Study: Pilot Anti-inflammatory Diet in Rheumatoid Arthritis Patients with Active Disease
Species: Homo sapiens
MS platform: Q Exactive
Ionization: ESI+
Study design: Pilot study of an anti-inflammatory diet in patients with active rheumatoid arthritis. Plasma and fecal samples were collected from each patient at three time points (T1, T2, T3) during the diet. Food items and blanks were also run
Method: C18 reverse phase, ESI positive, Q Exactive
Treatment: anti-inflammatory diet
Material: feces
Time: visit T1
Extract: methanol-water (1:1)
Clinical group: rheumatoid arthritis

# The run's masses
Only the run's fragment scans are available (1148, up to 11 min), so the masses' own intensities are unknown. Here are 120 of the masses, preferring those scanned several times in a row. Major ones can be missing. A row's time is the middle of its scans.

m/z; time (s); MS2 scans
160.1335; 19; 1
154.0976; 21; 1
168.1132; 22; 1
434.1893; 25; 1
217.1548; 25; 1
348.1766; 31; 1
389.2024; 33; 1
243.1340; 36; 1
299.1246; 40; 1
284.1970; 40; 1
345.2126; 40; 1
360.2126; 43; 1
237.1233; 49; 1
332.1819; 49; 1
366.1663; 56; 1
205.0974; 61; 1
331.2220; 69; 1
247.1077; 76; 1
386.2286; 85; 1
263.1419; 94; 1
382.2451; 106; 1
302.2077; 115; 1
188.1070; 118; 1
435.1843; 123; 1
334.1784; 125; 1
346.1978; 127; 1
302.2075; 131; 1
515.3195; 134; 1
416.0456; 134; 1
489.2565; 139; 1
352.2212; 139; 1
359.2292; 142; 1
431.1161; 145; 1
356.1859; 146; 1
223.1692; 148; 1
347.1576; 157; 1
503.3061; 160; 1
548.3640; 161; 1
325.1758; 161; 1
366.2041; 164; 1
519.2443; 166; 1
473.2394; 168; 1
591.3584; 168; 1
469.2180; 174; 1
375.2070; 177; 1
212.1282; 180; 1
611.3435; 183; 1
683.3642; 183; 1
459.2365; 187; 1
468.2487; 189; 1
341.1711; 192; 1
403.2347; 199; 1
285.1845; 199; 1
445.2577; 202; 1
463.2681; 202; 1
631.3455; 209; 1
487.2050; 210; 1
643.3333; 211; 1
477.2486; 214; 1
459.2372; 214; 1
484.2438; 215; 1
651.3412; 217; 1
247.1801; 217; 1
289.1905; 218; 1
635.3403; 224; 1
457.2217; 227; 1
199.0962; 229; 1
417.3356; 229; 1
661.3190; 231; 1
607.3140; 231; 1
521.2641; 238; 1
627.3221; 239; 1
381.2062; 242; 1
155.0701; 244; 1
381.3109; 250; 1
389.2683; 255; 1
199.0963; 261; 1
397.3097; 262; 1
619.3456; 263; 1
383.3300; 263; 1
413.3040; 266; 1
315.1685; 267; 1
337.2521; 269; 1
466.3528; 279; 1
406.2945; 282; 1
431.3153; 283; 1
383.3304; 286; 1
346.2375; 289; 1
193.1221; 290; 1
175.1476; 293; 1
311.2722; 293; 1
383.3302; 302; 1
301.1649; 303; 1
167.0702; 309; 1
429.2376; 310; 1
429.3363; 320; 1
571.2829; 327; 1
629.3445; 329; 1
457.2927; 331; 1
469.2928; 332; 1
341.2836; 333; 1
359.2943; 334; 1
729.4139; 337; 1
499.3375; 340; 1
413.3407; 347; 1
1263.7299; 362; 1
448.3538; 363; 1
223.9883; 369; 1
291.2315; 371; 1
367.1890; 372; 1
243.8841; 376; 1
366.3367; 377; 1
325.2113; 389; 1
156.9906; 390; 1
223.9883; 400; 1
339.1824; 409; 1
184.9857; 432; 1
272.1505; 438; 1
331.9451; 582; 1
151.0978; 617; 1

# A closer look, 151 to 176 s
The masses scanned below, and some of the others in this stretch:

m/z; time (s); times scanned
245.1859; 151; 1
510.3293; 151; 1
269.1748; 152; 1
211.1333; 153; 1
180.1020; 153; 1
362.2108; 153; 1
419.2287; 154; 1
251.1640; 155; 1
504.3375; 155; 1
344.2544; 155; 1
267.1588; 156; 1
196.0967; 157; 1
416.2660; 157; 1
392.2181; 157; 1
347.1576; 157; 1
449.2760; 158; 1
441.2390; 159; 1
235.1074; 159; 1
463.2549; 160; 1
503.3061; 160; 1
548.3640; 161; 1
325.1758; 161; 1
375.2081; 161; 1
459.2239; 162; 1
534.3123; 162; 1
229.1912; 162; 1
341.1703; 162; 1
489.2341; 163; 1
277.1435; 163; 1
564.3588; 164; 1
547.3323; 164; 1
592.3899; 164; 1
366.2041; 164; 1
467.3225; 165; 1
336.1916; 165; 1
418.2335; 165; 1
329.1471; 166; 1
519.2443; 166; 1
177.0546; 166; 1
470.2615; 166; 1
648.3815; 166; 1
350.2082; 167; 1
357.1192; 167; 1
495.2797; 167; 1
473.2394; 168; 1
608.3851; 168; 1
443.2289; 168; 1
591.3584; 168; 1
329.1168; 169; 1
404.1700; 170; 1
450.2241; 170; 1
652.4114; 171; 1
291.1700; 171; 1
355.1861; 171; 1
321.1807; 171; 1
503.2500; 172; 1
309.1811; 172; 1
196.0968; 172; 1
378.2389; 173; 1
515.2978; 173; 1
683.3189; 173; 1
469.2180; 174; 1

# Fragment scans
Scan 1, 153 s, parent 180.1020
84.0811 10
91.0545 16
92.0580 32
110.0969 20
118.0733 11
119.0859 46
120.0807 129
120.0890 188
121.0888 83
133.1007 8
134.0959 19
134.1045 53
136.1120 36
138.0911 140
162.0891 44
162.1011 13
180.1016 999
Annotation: Ion C10H14NO2+, likely [M+H]+ of C10H13NO2; structure open. Confidence 0.90.
Fragment ions:
- 84.0811 C5H10N+ (loss of C5H4O2)
- 91.0545 C7H7+ (loss of C3H7NO2)
- 110.0969 C7H12N+ (loss of C3H2O2)
- 119.0859 C9H11+ (loss of CH3NO2)
- 120.0807 C8H10N+ (loss of C2H4O2)
- 121.0888 C8H11N+•
- 134.0959 C9H12N+ (loss of CH2O2)
- 136.1120 C9H14N+ (loss of CO2)
- 138.0911 C8H12NO+ (loss of C2H2O)
- 180.1016 precursor

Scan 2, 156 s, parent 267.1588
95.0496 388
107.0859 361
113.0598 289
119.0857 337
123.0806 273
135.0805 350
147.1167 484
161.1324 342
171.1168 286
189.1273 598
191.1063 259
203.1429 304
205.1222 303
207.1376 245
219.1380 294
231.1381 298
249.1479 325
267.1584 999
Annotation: Mass differences fit H2O to 249.1479, 2 H2O to 231.1381, C2H4O2 to 207.1376, CH2O2 + H2O to 203.1429. By mass alone: 161.1324 C12H17+, 147.1167 C11H15+, 135.0805 C9H11O+, 123.0806 C8H11O+, 119.0857 C9H11+, 113.0598 C6H9O2+, 107.0859 C8H11+, 95.0496 C6H7O+. No formula scored well. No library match.

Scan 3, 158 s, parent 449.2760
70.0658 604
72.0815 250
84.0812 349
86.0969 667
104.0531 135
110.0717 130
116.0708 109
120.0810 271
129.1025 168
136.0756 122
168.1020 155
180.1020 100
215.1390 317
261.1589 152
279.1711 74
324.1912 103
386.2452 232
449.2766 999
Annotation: Ion formula probably C23H37N4O5+. This spectrum alone may not be enough to confirm it. Confidence 0.58.
Fragment ions:
- 70.0658 C4H8N+
- 72.0815 C4H10N+
- 84.0812 C5H10N+
- 86.0969 C5H12N+
- 110.0717 C5H8N3+
- 116.0708 C5H10NO2+
- 120.0810 C8H10N+
- 129.1025 C6H13N2O+
- 136.0756 C8H10NO+
- 168.1020 C9H14NO2+
- 180.1020 C10H14NO2+
- 215.1390 C10H19N2O3+
- 279.1711 C15H23N2O3+
- 324.1912 C16H26N3O4+
- 386.2452 C22H32N3O3+ (loss of CH5NO2)
- 449.2766 precursor

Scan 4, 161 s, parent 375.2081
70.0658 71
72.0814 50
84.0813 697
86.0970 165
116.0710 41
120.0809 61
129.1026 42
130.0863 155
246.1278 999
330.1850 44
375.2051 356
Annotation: By mass alone: 130.0863 C6H12NO2+, 120.0809 C8H10N+, 86.0970 C5H12N+, 84.0813 C5H10N+, 72.0814 C4H10N+, 70.0658 C4H8N+. Formula candidates: C24H27N2O2+ 0.10. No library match.

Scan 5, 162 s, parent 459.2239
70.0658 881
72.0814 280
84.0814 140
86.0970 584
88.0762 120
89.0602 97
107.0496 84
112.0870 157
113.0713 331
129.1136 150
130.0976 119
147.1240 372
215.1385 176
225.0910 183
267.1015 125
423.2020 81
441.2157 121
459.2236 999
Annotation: Ion formula probably C23H31N4O6+. This ion alone may not settle the call. Confidence 0.58.
Fragment ions:
- 70.0658 C4H8N+
- 72.0814 C4H10N+
- 84.0814 C5H10N+
- 86.0970 C5H12N+
- 88.0762 C4H10NO+
- 107.0496 C7H7O+
- 112.0870 C5H10N3+
- 113.0713 C5H9N2O+
- 129.1136 C5H13N4+
- 130.0976 C5H12N3O+
- 147.1240 C5H15N4O+
- 215.1385 C10H19N2O3+
- 225.0910 C15H13O2+
- 267.1015 C17H15O3+
- 423.2020 C23H27N4O4+ (loss of 2 H2O)
- 441.2157 C23H29N4O5+ (loss of H2O)
- 459.2236 precursor

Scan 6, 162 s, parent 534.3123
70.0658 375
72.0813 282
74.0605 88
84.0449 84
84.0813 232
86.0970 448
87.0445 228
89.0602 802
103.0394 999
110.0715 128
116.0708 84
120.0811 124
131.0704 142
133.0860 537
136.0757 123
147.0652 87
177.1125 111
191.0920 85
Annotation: Ion formula probably C22H48NO13+. Confidence 0.54.
Fragment ions:
- 87.0445 C4H7O2+
- 89.0602 C4H9O2+
- 103.0394 C4H7O3+
- 131.0704 C6H11O3+
- 133.0860 C6H13O3+
- 147.0652 C6H11O4+
- 177.1125 C8H17O4+
- 191.0920 C8H15O5+

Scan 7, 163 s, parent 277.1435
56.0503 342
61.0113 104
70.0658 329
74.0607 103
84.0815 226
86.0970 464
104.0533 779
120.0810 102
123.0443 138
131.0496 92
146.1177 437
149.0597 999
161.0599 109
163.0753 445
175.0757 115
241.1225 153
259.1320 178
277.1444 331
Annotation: Mass differences fit 2 H2O to 241.1225. By mass alone: 146.1177 C7H16NO2+, 123.0443 C7H7O2+, 120.0810 C8H10N+, 86.0970 C5H12N+, 84.0815 C5H10N+, 74.0607 C3H8NO+, 70.0658 C4H8N+, 56.0503 C3H6N+. No formula scored well. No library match.

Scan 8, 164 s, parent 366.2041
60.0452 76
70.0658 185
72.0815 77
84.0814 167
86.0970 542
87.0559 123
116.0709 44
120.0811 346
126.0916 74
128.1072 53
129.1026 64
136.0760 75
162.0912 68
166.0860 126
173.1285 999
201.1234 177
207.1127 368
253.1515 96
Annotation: [M+H]+ of C18H27N3O5; a weak lead is Ser-Leu-Phe, CC(C)CC(NC(=O)C(N)CO)C(=O)NC(Cc1ccccc1)C(=O)O or something close to it. Confidence 0.52.
Ranked candidates for C18H27N3O5 [M+H]+:
- Ser-Leu-Phe, CC(C)CC(NC(=O)C(N)CO)C(=O)NC(Cc1ccccc1)C(=O)O, p=26%
- Ser-Ile-Phe, CCC(C)C(NC(=O)C(N)CO)C(=O)NC(Cc1ccccc1)C(=O)O, p=7%
- something else, p=67%
Fragment ions:
- 60.0452 C2H6NO+
- 70.0658 C4H8N+
- 72.0815 C4H10N+
- 84.0814 C5H10N+
- 86.0970 C5H12N+
- 87.0559 C3H7N2O+
- 116.0709 C5H10NO2+
- 120.0811 C8H10N+
- 126.0916 C7H12NO+
- 128.1072 C7H14NO+
- 129.1026 C6H13N2O+
- 136.0760 C8H10NO+
- 162.0912 C10H12NO+
- 166.0860 C9H12NO2+
- 173.1285 C8H17N2O2+
- 201.1234 C9H17N2O3+
- 207.1127 C11H15N2O2+

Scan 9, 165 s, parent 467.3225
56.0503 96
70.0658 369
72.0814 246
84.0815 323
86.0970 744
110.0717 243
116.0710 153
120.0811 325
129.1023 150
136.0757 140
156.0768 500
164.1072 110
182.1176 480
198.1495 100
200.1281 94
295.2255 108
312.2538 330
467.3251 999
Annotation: By mass alone: 164.1072 C10H14NO+, 156.0768 C6H10N3O2+, 136.0757 C8H10NO+, 129.1023 C6H13N2O+, 120.0811 C8H10N+, 116.0710 C5H10NO2+, 110.0717 C5H8N3+, 86.0970 C5H12N+, 84.0815 C5H10N+, 72.0814 C4H10N+, 70.0658 C4H8N+, 56.0503 C3H6N+. Formula candidates: C24H43N4O5+ 0.45. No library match.

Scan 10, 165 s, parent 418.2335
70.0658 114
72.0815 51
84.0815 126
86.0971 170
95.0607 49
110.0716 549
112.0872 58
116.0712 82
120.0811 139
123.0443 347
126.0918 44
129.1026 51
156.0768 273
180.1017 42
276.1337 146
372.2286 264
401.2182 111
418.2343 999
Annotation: Ion C22H32N3O5+, likely [M+H]+ of C22H31N3O5; structure open. Confidence 0.76. Likely class: Carboxylic acids and derivatives.
Ranked candidates for C22H31N3O5 [M+H]+:
- O=C(CCCCCCCCCc1ccc(O)c(O)c1)NC(Cc1cnc[nH]1)C(=O)O (in silico), p=7%
- CCCCCCCC(Cc1ccc(O)c(O)c1)C(=O)NC(Cc1cnc[nH]1)C(=O)O (in silico), p=4%
- something else, p=89%
Fragment ions:
- 70.0658 C4H8N+
- 72.0815 C4H10N+
- 84.0815 C5H10N+
- 86.0971 C5H12N+
- 95.0607 C5H7N2+
- 110.0716 C5H8N3+
- 112.0872 C5H10N3+
- 116.0712 C5H10NO2+
- 120.0811 C8H10N+
- 123.0443 C7H7O2+
- 126.0918 C7H12NO+
- 129.1026 C6H13N2O+
- 156.0768 C6H10N3O2+
- 180.1017 C10H14NO2+
- 276.1337 C14H18N3O3+
- 372.2286 C21H30N3O3+ (loss of CH2O2)
- 418.2343 precursor

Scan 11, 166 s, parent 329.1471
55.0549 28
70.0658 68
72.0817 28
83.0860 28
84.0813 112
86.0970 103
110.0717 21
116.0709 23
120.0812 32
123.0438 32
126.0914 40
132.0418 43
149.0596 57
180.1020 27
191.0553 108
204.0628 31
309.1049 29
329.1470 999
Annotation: Ion formula probably C16H22N2NaO4+. Confidence 0.54.
Fragment ions:
- 55.0549 C4H7+
- 70.0658 C4H8N+
- 72.0817 C4H10N+
- 83.0860 C6H11+
- 84.0813 C5H10N+
- 86.0970 C5H12N+
- 116.0709 C5H10NO2+
- 120.0812 C8H10N+
- 123.0438 C7H7O2+
- 126.0914 C7H12NO+
- 132.0418 C6H7NNaO+
- 149.0596 C9H9O2+
- 180.1020 C10H14NO2+
- 191.0553 C8H10NNaO3+•
- 204.0628 C9H11NNaO3+
- 329.1470 precursor

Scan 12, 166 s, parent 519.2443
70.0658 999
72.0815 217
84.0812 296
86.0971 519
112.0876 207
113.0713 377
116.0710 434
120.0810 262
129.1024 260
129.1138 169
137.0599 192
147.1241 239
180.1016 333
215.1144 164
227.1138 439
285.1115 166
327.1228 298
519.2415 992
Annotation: By mass alone: 147.1241 C5H15N4O+, 129.1138 C5H13N4+, 129.1024 C6H13N2O+, 120.0810 C8H10N+, 116.0710 C5H10NO2+, 113.0713 C5H9N2O+, 86.0971 C5H12N+, 84.0812 C5H10N+, 72.0815 C4H10N+, 70.0658 C4H8N+. Formula candidates: C25H35N4O8+ 0.27. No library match.

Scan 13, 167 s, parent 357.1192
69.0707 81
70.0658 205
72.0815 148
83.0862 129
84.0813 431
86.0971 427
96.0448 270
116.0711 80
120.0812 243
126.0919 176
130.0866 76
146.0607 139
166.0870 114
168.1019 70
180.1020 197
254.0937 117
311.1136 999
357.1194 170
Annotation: Mass differences fit CH2O2 to 311.1136. Formula candidates: C17H17N4O5+ 0.75. If right, neutral C17H16N4O5, [M+H]+. Assuming C17H17N4O5+: peaks explained: 311.1136 C16H15N4O3+, 254.0937 C14H12N3O2+, 166.0870 C9H12NO2+, 146.0607 C9H8NO+, 126.0919 C7H12NO+, 120.0812 C8H10N+, 116.0711 C5H10NO2+, 96.0448 C5H6NO+, 84.0813 C5H10N+, 83.0862 C6H11+, 72.0815 C4H10N+, 70.0658 C4H8N+, 69.0707 C5H9+. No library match.

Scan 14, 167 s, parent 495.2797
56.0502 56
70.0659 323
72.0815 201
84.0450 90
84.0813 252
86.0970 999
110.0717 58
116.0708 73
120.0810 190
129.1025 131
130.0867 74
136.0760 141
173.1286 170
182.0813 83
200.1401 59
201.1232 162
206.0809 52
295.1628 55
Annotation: Ion C24H39N4O7+, likely [M+H]+ of C24H38N4O7; structure open. Confidence 0.90.
Ranked candidates for C24H38N4O7 [M+H]+:
- CCC(C)C(NC(=O)C(N)CO)C(=O)NC(C(=O)NC(Cc1ccc(O)cc1)C(=O)O)C(C)CC (in silico), p=6%
- CCC(C)C(NC(=O)C(N)CO)C(=O)NC(CC(C)C)C(=O)NC(Cc1ccc(O)cc1)C(=O)O (in silico), p=4%
- something else, p=90%
Fragment ions:
- 56.0502 C3H6N+
- 70.0659 C4H8N+
- 72.0815 C4H10N+
- 84.0450 C4H6NO+
- 84.0813 C5H10N+
- 86.0970 C5H12N+
- 110.0717 C5H8N3+
- 116.0708 C5H10NO2+
- 120.0810 C8H10N+
- 129.1025 C6H13N2O+
- 130.0867 C6H12NO2+
- 136.0760 C8H10NO+
- 173.1286 C8H17N2O2+
- 182.0813 C9H12NO3+
- 200.1401 C9H18N3O2+
- 201.1232 C9H17N2O3+
- 206.0809 C11H12NO3+

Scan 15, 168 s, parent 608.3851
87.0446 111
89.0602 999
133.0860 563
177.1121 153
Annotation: Formula C26H54O14, ion [M+NH4]+. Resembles HO-PEG13-OH (OCCOCCOCCOCCOCCOCCOCCOCCOCCOCCOCCOCCOCCO) but not peak for peak; possibly an isomer.
Fragment ions:
- 87.0446 C4H7O2+
- 89.0602 C4H9O2+
- 133.0860 C6H13O3+
- 177.1121 C8H17O4+

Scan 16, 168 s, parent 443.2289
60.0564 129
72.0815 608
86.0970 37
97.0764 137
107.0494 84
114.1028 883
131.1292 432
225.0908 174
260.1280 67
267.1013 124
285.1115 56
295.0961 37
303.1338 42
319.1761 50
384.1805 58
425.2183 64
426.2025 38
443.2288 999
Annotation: Ion C23H31N4O5+, likely [M+H]+ of C23H30N4O5; structure open. Confidence 0.99.
Fragment ions:
- 72.0815 C4H10N+
- 86.0970 C5H12N+
- 97.0764 C5H9N2+
- 107.0494 C7H7O+
- 114.1028 C5H12N3+
- 131.1292 C5H15N4+
- 225.0908 C15H13O2+
- 260.1280 C15H18NO3+
- 267.1013 C17H15O3+
- 295.0961 C18H15O4+
- 303.1338 C16H19N2O4+
- 319.1761 C16H23N4O3+
- 384.1805 C22H26NO5+ (loss of CH5N3)
- 425.2183 C23H29N4O4+ (loss of H2O)
- 426.2025 C23H28N3O5+ (loss of NH3)
- 443.2288 precursor

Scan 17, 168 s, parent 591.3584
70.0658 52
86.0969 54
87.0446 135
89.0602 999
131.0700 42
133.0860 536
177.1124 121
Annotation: Elutes with scan 15, and the two masses fit one molecule, C26H54O14, as [M+NH4]+ there and [M+H]+ here. Level 3: C26H54O14 | [M+H]+ | HO-PEG13-OH or isomer | OCCOCCOCCOCCOCCOCCOCCOCCOCCOCCOCCOCCOCCO.
Fragment ions:
- 87.0446 C4H7O2+
- 89.0602 C4H9O2+
- 131.0700 C6H11O3+
- 133.0860 C6H13O3+
- 177.1124 C8H17O4+

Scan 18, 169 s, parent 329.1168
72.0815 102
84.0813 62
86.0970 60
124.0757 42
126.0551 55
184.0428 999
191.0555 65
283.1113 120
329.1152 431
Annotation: Ion formula probably C14H21N2O5S+. Confidence 0.62.
Fragment ions:
- 72.0815 C4H10N+
- 84.0813 C5H10N+
- 86.0970 C5H12N+
- 124.0757 C7H10NO+
- 126.0551 C6H8NO2+
- 184.0428 C8H10NO2S+
- 283.1113 C13H19N2O3S+ (loss of CH2O2)
- 329.1152 precursor

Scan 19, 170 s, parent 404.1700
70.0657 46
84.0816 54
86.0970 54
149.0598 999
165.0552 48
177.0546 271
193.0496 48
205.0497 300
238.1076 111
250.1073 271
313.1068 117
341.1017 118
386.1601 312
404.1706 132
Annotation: Composition C21H26NO7+; not identified further. Confidence 0.99.
Fragment ions:
- 70.0657 C4H8N+
- 84.0816 C5H10N+
- 86.0970 C5H12N+
- 149.0598 C9H9O2+
- 165.0552 C9H9O3+
- 177.0546 C10H9O3+
- 193.0496 C10H9O4+
- 205.0497 C11H9O4+
- 238.1076 C12H16NO4+
- 250.1073 C13H16NO4+
- 313.1068 C18H17O5+ (loss of C3H9NO2)
- 341.1017 C19H17O6+
- 386.1601 C21H24NO6+ (loss of H2O)
- 404.1706 precursor

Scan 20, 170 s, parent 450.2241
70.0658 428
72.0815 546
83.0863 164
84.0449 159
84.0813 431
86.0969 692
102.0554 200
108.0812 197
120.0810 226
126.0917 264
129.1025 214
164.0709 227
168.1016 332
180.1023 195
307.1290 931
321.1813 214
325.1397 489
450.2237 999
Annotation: Mass differences fit C5H7NO3 to 321.1813. By mass alone: 129.1025 C6H13N2O+, 126.0917 C7H12NO+, 120.0810 C8H10N+, 108.0812 C7H10N+, 102.0554 C4H8NO2+, 86.0969 C5H12N+, 84.0813 C5H10N+, 84.0449 C4H6NO+, 83.0863 C6H11+, 72.0815 C4H10N+, 70.0658 C4H8N+. Formula candidates: C22H32N3O7+ 0.36. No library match.

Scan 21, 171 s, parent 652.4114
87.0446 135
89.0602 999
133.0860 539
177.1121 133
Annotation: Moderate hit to HO-PEG14-OH, OCCOCCOCCOCCOCCOCCOCCOCCOCCOCCOCCOCCOCCOCCO; C28H58O15 as [M+NH4]+. The formula is firmer than the structure.
Fragment ions:
- 87.0446 C4H7O2+
- 89.0602 C4H9O2+
- 133.0860 C6H13O3+
- 177.1121 C8H17O4+

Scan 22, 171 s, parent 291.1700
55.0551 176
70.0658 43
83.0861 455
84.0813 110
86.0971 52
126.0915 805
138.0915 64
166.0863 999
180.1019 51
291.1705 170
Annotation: Ion formula probably C16H23N2O3+. Confidence 0.68.
Fragment ions:
- 55.0551 C4H7+
- 70.0658 C4H8N+
- 83.0861 C6H11+
- 84.0813 C5H10N+
- 86.0971 C5H12N+
- 126.0915 C7H12NO+
- 138.0915 C8H12NO+
- 166.0863 C9H12NO2+
- 180.1019 C10H14NO2+
- 291.1705 precursor

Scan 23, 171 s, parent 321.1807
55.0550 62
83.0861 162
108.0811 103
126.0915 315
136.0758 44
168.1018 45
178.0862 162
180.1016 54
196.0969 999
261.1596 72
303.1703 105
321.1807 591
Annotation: Ion formula probably C17H25N2O4+. Confidence 0.81.
Fragment ions:
- 55.0550 C4H7+
- 83.0861 C6H11+
- 108.0811 C7H10N+
- 126.0915 C7H12NO+
- 136.0758 C8H10NO+
- 168.1018 C9H14NO2+
- 178.0862 C10H12NO2+
- 180.1016 C10H14NO2+
- 196.0969 C10H14NO3+
- 261.1596 C15H21N2O2+ (loss of C2H4O2)
- 303.1703 C17H23N2O3+ (loss of H2O)
- 321.1807 precursor

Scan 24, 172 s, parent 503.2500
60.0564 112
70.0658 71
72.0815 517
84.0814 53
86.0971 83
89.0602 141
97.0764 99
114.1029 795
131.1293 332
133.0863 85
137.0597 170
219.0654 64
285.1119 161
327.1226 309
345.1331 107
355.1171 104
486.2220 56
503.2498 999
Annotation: Ion C25H35N4O7+, likely [M+H]+ of C25H34N4O7; structure open. Confidence 0.95.
Fragment ions:
- 70.0658 C4H8N+
- 72.0815 C4H10N+
- 84.0814 C5H10N+
- 86.0971 C5H12N+
- 97.0764 C5H9N2+
- 114.1029 C5H12N3+
- 131.1293 C5H15N4+
- 137.0597 C8H9O2+
- 219.0654 C12H11O4+
- 285.1119 C17H17O4+
- 327.1226 C19H19O5+
- 345.1331 C19H21O6+
- 503.2498 precursor

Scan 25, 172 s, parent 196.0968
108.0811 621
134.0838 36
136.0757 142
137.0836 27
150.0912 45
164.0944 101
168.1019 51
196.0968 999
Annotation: Composition C10H14NO3+; not identified further. Confidence 1.00.
Fragment ions:
- 108.0811 C7H10N+ (loss of C3H4O3)
- 136.0757 C8H10NO+ (loss of C2H4O2)
- 150.0912 C9H12NO+ (loss of CH2O2)
- 168.1019 C9H14NO2+ (loss of CO)
- 196.0968 precursor

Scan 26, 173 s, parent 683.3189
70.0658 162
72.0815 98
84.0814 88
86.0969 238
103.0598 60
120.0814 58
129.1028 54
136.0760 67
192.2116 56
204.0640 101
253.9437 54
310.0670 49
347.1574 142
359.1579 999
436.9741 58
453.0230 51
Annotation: By mass alone: 136.0760 C8H10NO+, 129.1028 C6H13N2O+, 120.0814 C8H10N+, 86.0969 C5H12N+, 84.0814 C5H10N+, 72.0815 C4H10N+, 70.0658 C4H8N+. No formula scored well. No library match.

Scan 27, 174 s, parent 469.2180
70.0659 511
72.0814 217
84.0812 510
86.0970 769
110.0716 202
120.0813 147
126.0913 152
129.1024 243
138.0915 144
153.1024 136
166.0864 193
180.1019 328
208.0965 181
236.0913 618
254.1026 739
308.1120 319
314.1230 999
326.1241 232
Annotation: Ion C22H33N2O9+, likely [M+H]+ of C22H32N2O9; structure open. Confidence 0.74.
Fragment ions:
- 70.0659 C4H8N+
- 72.0814 C4H10N+
- 84.0812 C5H10N+
- 86.0970 C5H12N+
- 120.0813 C8H10N+
- 126.0913 C7H12NO+
- 129.1024 C6H13N2O+
- 138.0915 C8H12NO+
- 153.1024 C8H13N2O+
- 166.0864 C9H12NO2+
- 180.1019 C10H14NO2+
- 208.0965 C11H14NO3+
- 236.0913 C12H14NO4+
- 254.1026 C12H16NO5+
- 314.1230 C14H20NO7+
- 326.1241 C15H20NO7+

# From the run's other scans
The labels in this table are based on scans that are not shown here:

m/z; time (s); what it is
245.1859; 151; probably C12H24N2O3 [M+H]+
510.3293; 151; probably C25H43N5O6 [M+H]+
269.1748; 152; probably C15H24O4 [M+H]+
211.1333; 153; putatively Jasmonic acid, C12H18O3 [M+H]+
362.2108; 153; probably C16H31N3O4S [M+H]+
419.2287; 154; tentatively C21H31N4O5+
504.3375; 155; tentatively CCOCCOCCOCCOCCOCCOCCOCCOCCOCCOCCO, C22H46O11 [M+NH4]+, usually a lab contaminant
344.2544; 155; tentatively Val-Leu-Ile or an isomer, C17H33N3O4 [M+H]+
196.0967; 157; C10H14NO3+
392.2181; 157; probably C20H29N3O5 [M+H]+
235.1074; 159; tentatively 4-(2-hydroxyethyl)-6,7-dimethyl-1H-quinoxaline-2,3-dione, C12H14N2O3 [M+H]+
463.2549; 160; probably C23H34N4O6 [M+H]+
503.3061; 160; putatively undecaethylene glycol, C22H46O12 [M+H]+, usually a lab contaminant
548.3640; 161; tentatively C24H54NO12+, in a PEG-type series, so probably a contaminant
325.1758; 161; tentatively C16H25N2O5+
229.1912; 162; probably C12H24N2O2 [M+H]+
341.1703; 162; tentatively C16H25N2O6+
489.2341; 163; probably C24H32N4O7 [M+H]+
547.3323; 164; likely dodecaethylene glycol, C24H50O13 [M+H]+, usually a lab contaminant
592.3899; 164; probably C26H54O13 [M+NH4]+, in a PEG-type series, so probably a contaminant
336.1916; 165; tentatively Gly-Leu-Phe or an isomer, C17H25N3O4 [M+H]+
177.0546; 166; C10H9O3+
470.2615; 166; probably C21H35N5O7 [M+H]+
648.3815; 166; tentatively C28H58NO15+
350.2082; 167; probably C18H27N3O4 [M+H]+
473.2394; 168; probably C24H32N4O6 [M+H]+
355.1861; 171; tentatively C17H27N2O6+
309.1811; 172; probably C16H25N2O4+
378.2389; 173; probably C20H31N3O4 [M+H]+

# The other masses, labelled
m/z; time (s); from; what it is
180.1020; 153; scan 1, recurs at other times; probably C10H13NO2 [M+H]+ (perhaps background, or a peak's tail)
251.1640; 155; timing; probably [M+H-H2O]+ of the molecule that gives 269.1748 (C15H24O4)
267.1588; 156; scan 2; unlabelled
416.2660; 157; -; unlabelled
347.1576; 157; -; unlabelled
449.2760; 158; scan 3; tentatively C23H37N4O5+
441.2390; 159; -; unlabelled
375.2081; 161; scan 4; unlabelled
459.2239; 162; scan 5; tentatively C23H31N4O6+
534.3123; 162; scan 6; tentatively C22H48NO13+
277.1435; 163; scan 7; unlabelled
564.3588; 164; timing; probably [M+NH4]+ of the molecule that gives 547.3323 (likely dodecaethylene glycol), usually a lab contaminant
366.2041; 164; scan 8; tentatively Ser-Leu-Phe or an isomer, C18H27N3O5 [M+H]+
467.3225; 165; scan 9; unlabelled
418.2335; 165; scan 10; probably C22H31N3O5 [M+H]+
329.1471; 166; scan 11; tentatively C16H22N2NaO4+
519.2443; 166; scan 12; unlabelled
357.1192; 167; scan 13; unlabelled
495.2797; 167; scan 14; probably C24H38N4O7 [M+H]+
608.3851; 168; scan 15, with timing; probably [M+NH4]+ of the molecule that gives 591.3584 (tentatively HO-PEG13-OH or an isomer), usually a lab contaminant
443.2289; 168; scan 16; probably C23H30N4O5 [M+H]+
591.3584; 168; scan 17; tentatively HO-PEG13-OH or an isomer, C26H54O14 [M+H]+, usually a lab contaminant
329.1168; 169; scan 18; tentatively C14H21N2O5S+
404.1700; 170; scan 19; C21H26NO7+
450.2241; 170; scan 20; unlabelled
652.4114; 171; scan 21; tentatively HO-PEG14-OH or an isomer, C28H58O15 [M+NH4]+, usually a lab contaminant
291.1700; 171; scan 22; tentatively C16H23N2O3+
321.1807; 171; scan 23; tentatively C17H25N2O4+
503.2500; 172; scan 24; probably C25H34N4O7 [M+H]+
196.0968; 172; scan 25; C10H14NO3+
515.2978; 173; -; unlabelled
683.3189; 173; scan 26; unlabelled
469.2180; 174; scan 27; probably C22H32N2O9 [M+H]+

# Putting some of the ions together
- At 152 s, 2 masses probably come from one molecule, C15H24O4: 269.1748 [M+H]+ and 251.1640 [M+H-H2O]+.
- At 164 s, 2 masses probably come from one molecule, likely dodecaethylene glycol (C24H50O13), usually a lab contaminant: 547.3323 [M+H]+ and 564.3588 [M+NH4]+.
- At 168 s, 2 masses probably come from one molecule, tentatively HO-PEG13-OH or an isomer (C26H54O14), usually a lab contaminant: 591.3584 [M+H]+ and 608.3851 [M+NH4]+.